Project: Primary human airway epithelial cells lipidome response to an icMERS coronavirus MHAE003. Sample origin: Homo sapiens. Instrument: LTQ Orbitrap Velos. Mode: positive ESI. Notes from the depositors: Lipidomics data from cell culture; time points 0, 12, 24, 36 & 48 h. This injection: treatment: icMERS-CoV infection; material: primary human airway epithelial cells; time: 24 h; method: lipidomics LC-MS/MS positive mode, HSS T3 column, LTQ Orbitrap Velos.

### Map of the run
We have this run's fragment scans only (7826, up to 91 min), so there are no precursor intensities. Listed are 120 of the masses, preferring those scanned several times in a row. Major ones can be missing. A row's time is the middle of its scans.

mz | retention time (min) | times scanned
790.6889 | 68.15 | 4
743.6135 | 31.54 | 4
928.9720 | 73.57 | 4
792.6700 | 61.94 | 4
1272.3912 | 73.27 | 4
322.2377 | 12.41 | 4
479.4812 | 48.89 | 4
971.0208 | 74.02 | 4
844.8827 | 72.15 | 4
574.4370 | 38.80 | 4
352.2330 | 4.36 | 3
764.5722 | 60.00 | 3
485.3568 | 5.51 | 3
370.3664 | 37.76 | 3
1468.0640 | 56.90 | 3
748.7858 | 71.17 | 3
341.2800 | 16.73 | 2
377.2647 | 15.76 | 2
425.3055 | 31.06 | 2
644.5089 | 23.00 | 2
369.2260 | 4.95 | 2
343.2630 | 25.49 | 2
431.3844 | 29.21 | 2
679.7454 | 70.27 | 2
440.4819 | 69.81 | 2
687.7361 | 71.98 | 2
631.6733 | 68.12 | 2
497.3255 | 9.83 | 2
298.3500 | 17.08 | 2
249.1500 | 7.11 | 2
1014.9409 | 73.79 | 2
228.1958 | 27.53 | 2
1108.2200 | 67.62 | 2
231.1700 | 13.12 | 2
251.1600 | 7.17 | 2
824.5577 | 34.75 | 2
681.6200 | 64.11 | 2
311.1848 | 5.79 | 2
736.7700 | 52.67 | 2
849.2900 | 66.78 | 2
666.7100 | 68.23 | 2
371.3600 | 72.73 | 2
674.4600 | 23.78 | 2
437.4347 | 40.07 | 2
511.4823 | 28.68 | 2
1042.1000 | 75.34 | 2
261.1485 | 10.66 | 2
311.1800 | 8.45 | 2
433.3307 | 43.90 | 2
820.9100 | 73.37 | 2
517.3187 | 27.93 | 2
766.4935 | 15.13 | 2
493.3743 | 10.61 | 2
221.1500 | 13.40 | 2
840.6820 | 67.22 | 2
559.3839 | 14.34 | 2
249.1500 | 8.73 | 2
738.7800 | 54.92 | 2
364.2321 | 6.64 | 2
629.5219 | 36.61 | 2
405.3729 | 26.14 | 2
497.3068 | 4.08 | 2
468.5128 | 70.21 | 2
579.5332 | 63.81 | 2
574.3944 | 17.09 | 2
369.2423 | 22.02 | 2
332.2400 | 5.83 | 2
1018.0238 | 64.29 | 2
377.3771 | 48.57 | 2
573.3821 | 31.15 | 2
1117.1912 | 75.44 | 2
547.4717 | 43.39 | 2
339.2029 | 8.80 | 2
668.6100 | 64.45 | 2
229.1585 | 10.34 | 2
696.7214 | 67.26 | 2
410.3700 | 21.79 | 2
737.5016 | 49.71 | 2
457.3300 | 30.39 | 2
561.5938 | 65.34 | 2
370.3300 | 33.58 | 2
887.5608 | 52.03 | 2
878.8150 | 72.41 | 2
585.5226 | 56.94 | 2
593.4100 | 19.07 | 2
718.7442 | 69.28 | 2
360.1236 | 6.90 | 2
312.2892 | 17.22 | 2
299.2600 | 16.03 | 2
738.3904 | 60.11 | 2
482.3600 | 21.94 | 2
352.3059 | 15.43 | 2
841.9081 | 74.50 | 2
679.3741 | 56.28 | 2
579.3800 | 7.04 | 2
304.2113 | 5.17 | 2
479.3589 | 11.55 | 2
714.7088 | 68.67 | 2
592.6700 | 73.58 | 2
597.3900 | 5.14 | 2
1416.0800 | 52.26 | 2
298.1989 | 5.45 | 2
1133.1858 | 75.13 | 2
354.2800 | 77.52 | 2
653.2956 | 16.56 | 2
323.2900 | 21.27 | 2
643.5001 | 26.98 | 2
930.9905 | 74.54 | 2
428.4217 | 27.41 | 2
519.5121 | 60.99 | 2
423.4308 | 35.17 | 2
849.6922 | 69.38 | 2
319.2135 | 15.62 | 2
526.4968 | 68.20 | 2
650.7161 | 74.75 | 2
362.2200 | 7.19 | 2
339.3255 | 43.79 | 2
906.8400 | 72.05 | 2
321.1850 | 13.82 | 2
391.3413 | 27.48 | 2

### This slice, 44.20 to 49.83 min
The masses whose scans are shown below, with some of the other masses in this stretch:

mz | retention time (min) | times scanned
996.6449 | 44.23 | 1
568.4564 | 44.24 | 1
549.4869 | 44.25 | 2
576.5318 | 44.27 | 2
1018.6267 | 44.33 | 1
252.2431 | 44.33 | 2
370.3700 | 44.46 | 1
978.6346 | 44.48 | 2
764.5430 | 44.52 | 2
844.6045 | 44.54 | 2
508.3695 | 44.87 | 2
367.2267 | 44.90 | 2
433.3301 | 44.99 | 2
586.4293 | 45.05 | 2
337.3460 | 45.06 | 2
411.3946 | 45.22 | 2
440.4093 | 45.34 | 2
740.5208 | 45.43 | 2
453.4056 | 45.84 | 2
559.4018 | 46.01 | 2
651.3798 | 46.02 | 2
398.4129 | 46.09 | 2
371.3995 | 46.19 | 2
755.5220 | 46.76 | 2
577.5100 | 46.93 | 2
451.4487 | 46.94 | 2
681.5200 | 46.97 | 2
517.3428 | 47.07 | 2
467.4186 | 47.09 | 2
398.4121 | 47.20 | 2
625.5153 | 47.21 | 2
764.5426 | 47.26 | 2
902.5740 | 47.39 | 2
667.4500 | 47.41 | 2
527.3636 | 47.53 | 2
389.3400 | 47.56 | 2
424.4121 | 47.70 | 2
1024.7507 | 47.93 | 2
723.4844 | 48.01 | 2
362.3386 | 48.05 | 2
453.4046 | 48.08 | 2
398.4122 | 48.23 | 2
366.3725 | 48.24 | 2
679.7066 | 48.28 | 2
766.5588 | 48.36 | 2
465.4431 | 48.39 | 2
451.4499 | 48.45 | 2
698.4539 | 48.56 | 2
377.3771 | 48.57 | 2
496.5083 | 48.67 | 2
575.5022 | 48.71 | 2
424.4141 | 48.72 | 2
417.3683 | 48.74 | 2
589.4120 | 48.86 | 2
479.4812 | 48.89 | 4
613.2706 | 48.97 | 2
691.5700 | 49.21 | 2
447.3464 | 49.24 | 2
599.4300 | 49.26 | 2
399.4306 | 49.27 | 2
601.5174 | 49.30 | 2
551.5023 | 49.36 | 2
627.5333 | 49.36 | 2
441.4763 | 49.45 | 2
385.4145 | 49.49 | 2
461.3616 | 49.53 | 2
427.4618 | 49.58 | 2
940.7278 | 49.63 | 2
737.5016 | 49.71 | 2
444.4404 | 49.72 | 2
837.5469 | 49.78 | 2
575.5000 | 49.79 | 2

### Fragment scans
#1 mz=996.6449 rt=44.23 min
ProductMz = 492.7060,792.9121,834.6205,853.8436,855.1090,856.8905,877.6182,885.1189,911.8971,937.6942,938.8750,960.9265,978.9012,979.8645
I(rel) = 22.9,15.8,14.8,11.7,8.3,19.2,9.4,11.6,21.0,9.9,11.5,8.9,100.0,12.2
Tentative composition C50H94NO18+. Another ion of the same compound would help confirm this. Much of the strong signal is not assigned to this ion.

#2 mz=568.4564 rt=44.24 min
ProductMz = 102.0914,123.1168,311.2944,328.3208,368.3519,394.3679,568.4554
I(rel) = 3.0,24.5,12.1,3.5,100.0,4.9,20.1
Ion C33H62NO6+, likely [M+H]+ of C33H61NO6; structure open.
Assigned peaks: 568.4554: C33H62NO6+ (precursor) | 394.3679: C25H48NO2+ | 368.3519: C23H46NO2+ | 311.2944: C20H39O2+ | 123.1168: C9H15+
Possible structures for C33H61NO6 [M+H]+ (probability): CCCCCCCCCCCCCCCCCC(=O)OCCN1C(C)(C)CC(OC(=O)CCC(=O)O)CC1(C)C (in silico), p=0.21 | something else, p=0.79

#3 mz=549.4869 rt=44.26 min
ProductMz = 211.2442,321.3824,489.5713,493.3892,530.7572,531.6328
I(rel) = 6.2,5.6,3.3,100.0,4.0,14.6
Tentative composition C35H65O4+. A better scan would help confirm this. Much of the strong signal is not assigned to this ion.

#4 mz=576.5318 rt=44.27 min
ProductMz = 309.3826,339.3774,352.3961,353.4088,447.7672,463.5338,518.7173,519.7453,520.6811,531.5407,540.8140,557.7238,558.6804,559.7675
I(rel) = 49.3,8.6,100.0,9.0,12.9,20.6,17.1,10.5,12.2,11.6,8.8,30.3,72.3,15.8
Likely inorganic or metal-containing ion.

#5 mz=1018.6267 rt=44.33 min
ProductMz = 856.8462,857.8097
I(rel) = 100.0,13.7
Tentative composition C50H93NNaO18+. A better scan would help confirm this.

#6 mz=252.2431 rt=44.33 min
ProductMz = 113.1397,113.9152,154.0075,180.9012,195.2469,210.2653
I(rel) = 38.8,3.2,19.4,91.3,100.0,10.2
Composition C15H30N3+; not identified further. A better scan would help confirm this. Much of the strong signal is not assigned to this ion.

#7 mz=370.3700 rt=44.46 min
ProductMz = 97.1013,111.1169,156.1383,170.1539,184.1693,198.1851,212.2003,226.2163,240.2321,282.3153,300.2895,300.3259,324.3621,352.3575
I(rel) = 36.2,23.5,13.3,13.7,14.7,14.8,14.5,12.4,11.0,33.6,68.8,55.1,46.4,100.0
Fragments with one fitting formula: 111.1169 C8H15+, 97.1013 C7H13+.

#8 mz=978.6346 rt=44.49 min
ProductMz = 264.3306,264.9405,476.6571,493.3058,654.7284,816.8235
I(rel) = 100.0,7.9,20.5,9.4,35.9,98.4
Composition C50H92NO17+; not identified further. A better scan would help confirm this. Much of the strong signal is not assigned to this ion.

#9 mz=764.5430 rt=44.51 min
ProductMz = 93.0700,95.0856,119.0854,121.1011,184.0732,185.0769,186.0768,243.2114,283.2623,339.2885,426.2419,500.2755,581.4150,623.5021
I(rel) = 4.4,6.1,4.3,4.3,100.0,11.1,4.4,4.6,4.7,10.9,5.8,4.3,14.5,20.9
Tentatively the lipid PS 34:0 (C40H78NO10P, [M+H]+).
Assigned peaks: 623.5021: C34H72O7P+ | 581.4150: C30H62O8P+ | 339.2885: C21H39O3+ | 283.2623: C18H35O2+ | 243.2114: C18H27+ | 184.0732: C5H15NO4P+ | 121.1011: C9H13+ | 119.0854: C9H11+ | 95.0856: C7H11+ | 93.0700: C7H9+

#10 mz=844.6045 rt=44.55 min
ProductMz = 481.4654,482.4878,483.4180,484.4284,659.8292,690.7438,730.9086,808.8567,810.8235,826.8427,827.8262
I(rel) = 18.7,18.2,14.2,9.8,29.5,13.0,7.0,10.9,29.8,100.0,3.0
Tentative composition C46H87NO10P+. A better scan would help confirm this. Much of the strong signal is not assigned to this ion.

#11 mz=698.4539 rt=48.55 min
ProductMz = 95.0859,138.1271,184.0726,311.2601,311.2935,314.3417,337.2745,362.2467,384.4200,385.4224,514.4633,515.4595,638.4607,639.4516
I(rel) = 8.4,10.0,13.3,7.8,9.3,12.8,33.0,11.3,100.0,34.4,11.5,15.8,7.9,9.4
Fragments with one fitting formula: 138.1271 C9H16N+, 95.0859 C7H11+.

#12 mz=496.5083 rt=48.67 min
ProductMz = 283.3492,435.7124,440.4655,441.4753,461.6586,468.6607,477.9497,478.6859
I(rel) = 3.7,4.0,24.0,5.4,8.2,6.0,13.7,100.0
Likely inorganic or metal-containing ion.

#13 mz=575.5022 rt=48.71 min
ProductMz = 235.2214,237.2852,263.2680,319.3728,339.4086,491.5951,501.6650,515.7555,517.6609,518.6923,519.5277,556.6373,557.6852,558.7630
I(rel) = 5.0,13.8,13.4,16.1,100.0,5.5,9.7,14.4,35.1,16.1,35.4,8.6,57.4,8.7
Composition C37H67O4+; not identified further. A better scan would help confirm this. Much of the strong signal is not assigned to this ion.

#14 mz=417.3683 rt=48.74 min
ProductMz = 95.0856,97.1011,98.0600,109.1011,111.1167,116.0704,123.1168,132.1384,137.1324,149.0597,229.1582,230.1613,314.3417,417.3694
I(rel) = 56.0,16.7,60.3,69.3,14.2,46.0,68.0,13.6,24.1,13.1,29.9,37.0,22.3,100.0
Ranked ion formulas (unconfirmed): C23H49N2O4+, score 0.56. Assuming C23H49N2O4+: assigned product ions: 314.3417 C20H44NO+, 229.1582 C16H21O+, 149.0597 C9H9O2+, 137.1324 C10H17+, 132.1384 C7H18NO+, 123.1168 C9H15+, 116.0704 C5H10NO2+, 111.1167 C8H15+, 109.1011 C8H13+, 98.0600 C5H8NO+, 97.1011 C7H13+, 95.0856 C7H11+.

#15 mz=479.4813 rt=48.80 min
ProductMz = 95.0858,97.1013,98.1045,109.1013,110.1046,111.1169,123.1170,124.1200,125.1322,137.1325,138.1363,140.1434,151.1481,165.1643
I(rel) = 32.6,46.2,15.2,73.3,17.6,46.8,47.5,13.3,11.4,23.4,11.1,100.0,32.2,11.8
Tentative composition C32H63O2+. Another ion of the same compound would help confirm this.
Assigned peaks: 165.1643: C12H21+ | 151.1481: C11H19+ | 137.1325: C10H17+ | 125.1322: C9H17+ | 123.1170: C9H15+ | 111.1169: C8H15+ | 109.1013: C8H13+ | 97.1013: C7H13+ | 95.0858: C7H11+

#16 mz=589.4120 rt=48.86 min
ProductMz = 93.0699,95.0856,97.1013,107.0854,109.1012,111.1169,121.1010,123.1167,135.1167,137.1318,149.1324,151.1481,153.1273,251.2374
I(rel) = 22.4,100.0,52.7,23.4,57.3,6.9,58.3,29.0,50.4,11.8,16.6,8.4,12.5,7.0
Fragments with one fitting formula: 151.1481 C11H19+, 149.1324 C11H17+, 137.1318 C10H17+, 135.1167 C10H15+, 123.1167 C9H15+, 121.1010 C9H13+, 111.1169 C8H15+, 109.1012 C8H13+, 107.0854 C8H11+, 97.1013 C7H13+, 95.0856 C7H11+, 93.0699 C7H9+. Ranked ion formulas (unconfirmed): C32H61O7S+, score 0.19; C35H57O7+, score 0.16.

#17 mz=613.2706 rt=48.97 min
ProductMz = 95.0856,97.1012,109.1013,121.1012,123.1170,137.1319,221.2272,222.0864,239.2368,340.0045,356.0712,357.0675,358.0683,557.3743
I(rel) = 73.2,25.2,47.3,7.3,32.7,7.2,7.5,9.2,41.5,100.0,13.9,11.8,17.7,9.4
Fragments with one fitting formula: 137.1319 C10H17+, 123.1170 C9H15+, 121.1012 C9H13+, 109.1013 C8H13+, 97.1012 C7H13+, 95.0856 C7H11+.

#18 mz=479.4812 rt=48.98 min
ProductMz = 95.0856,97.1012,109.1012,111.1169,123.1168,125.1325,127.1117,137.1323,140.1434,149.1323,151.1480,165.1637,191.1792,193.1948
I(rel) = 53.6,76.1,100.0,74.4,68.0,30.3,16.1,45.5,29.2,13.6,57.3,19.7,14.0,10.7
Fragments with one fitting formula: 165.1637 C12H21+, 151.1480 C11H19+, 149.1323 C11H17+, 140.1434 C9H18N+, 137.1323 C10H17+, 125.1325 C9H17+, 123.1168 C9H15+, 111.1169 C8H15+, 109.1012 C8H13+, 97.1012 C7H13+, 95.0856 C7H11+.

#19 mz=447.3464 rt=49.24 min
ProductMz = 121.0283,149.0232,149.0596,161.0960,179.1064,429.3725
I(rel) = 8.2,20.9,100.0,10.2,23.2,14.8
Tentative composition C28H47O4+.
Assigned peaks: 179.1064: C11H15O2+ | 161.0960: C11H13O+ | 149.0596: C9H9O2+ | 149.0232: C8H5O3+ | 121.0283: C7H5O2+

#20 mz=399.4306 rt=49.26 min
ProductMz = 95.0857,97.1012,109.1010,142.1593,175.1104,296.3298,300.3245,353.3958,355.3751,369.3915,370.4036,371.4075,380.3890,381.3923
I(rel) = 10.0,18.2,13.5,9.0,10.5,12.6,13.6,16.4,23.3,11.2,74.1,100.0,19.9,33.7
Fragments with one fitting formula: 142.1593 C9H20N+, 109.1010 C8H13+, 97.1012 C7H13+, 95.0857 C7H11+.

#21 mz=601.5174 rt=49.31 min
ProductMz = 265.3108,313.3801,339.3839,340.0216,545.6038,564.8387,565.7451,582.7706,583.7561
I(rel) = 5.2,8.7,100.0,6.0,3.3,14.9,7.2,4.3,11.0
Tentative composition C39H69O4+. A better scan would help confirm this.

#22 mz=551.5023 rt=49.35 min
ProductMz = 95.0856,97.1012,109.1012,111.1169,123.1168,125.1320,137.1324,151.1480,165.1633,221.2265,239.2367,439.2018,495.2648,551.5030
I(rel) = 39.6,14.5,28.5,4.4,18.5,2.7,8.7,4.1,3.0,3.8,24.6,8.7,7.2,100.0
Composition C35H67O4+; not identified further. Likely class: Glycerolipids.
Assigned peaks: 551.5030: C35H67O4+ (precursor) | 239.2367: C16H31O+ | 221.2265: C16H29+ | 165.1633: C12H21+ | 151.1480: C11H19+ | 137.1324: C10H17+ | 125.1320: C9H17+ | 123.1168: C9H15+ | 111.1169: C8H15+ | 109.1012: C8H13+ | 97.1012: C7H13+ | 95.0856: C7H11+

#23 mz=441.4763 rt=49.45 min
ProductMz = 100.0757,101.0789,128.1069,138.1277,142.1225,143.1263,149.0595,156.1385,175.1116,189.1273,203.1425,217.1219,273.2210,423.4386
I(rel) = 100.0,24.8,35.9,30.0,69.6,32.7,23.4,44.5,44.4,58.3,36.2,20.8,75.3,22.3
Fragments with one fitting formula: 156.1385 C9H18NO+, 138.1277 C9H16N+.

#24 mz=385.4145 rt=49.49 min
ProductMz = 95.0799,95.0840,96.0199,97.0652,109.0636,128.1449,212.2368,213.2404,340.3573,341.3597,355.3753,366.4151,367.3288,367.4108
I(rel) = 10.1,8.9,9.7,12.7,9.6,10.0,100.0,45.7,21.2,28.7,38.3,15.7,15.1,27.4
Precursor loses C2H7N to 340.3573. Fragments with one fitting formula: 97.0652 C6H9O+.

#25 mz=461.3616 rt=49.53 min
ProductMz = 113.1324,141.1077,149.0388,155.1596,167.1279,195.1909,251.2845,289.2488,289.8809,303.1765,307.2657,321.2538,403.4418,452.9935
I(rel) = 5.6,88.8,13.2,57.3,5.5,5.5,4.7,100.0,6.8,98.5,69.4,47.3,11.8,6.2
Composition C29H49O4+; not identified further. A better scan would help confirm this. Much of the strong signal is not assigned to this ion.

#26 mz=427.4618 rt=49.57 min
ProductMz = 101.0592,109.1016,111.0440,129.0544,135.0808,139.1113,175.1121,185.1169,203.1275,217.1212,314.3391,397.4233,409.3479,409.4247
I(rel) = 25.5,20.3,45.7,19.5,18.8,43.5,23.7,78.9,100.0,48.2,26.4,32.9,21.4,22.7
Fragments with one fitting formula: 135.0808 C9H11O+, 109.1016 C8H13+.

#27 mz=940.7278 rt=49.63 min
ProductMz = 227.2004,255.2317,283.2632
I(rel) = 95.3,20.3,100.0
Tentatively CCCCCCCCCCCCCCCC(=O)OCCOCCOCCOCCOCCOCCOCCOCCOCCOCCOCCOC(=O)CCCCCCCCCCC or a related isomer (C50H98O14, [M+NH4]+). Likely class: Glycerolipids.
Assigned peaks: 283.2632: C18H35O2+ | 255.2317: C16H31O2+ | 227.2004: C14H27O2+

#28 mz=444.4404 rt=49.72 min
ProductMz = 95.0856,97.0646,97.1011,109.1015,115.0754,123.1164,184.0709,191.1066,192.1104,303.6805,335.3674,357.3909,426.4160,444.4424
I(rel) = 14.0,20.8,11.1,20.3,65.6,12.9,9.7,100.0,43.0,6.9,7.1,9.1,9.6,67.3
Tentative composition C27H58NO3+. A better scan would help confirm this.
Assigned peaks: 444.4424: C27H58NO3+ (precursor) | 335.3674: C24H47+ | 123.1164: C9H15+ | 115.0754: C6H11O2+ | 109.1015: C8H13+ | 97.1011: C7H13+ | 97.0646: C6H9O+ | 95.0856: C7H11+

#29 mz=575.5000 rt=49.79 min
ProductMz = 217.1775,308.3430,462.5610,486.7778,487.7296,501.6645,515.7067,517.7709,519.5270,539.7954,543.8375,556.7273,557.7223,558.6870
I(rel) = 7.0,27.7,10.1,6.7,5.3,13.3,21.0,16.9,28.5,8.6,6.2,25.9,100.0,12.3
Likely inorganic or metal-containing ion.

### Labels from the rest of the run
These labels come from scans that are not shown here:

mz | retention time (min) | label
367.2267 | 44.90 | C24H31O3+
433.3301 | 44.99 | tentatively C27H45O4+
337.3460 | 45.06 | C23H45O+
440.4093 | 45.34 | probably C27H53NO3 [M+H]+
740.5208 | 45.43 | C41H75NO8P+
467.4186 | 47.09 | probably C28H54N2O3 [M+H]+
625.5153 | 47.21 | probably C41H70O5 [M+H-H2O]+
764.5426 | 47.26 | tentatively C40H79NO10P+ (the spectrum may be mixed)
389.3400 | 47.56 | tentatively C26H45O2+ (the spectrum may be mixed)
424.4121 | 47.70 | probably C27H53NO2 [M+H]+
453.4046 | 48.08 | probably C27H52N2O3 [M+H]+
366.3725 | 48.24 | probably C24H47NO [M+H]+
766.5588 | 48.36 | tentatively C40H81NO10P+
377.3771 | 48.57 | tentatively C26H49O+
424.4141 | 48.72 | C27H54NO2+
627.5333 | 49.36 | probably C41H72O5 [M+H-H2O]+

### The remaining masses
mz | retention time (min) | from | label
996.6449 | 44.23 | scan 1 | tentatively C50H94NO18+ (the spectrum may be mixed)
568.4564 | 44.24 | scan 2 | probably C33H61NO6 [M+H]+
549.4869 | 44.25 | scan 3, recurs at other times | tentatively C35H65O4+ (the spectrum may be mixed) (perhaps background, or a peak's tail)
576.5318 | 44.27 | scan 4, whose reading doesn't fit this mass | unknown
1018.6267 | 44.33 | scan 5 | tentatively C50H93NNaO18+
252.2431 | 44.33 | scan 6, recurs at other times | probably C15H30N3+ (the spectrum may be mixed) (perhaps background, or a peak's tail)
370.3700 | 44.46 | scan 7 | unknown
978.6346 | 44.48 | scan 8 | probably C50H92NO17+ (the spectrum may be mixed)
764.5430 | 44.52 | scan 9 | tentatively PS 34:0, C40H78NO10P [M+H]+
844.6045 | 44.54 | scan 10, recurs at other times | tentatively C46H87NO10P+ (the spectrum may be mixed) (perhaps background, or a peak's tail)
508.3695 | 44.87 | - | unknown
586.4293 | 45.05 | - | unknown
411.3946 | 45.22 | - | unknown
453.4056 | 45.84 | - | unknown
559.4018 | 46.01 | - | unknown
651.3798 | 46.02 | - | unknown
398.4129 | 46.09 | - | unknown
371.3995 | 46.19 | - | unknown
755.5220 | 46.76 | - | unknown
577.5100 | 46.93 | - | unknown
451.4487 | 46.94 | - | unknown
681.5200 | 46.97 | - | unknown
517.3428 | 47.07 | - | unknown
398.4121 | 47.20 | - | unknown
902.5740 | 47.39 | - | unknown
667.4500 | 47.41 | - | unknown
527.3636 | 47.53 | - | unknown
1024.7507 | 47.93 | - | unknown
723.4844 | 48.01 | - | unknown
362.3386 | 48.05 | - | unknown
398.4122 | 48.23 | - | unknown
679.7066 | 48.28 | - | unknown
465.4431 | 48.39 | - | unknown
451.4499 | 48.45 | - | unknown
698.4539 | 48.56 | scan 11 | unknown
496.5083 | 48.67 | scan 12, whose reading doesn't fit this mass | unknown
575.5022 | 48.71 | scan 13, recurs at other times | probably C37H67O4+ (the spectrum may be mixed) (perhaps background, or a peak's tail)
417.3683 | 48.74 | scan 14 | unknown
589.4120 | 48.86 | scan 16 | unknown
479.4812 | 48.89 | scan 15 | tentatively C32H63O2+
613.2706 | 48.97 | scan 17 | unknown
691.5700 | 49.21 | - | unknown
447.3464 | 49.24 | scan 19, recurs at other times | tentatively C28H47O4+ (perhaps background, or a peak's tail)
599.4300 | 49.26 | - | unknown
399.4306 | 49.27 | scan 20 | unknown
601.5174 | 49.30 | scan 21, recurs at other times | tentatively C39H69O4+ (perhaps background, or a peak's tail)
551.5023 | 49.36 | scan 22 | C35H67O4+
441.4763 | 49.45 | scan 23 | unknown
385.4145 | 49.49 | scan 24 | unknown
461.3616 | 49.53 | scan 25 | probably C29H49O4+ (the spectrum may be mixed)
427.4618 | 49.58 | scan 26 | unknown
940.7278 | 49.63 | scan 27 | tentatively CCCCCCCCCCCCCCCC(=O)OCCOCCOCCOCCOCCOCCOCCOCCOCCOCCOCCOC(=O)CCCCCCCCCCC or an isomer, C50H98O14 [M+NH4]+, usually a lab contaminant
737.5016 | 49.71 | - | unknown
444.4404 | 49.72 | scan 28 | tentatively C27H58NO3+
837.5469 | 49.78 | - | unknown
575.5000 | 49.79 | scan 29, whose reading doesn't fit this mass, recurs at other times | unknown (perhaps background, or a peak's tail)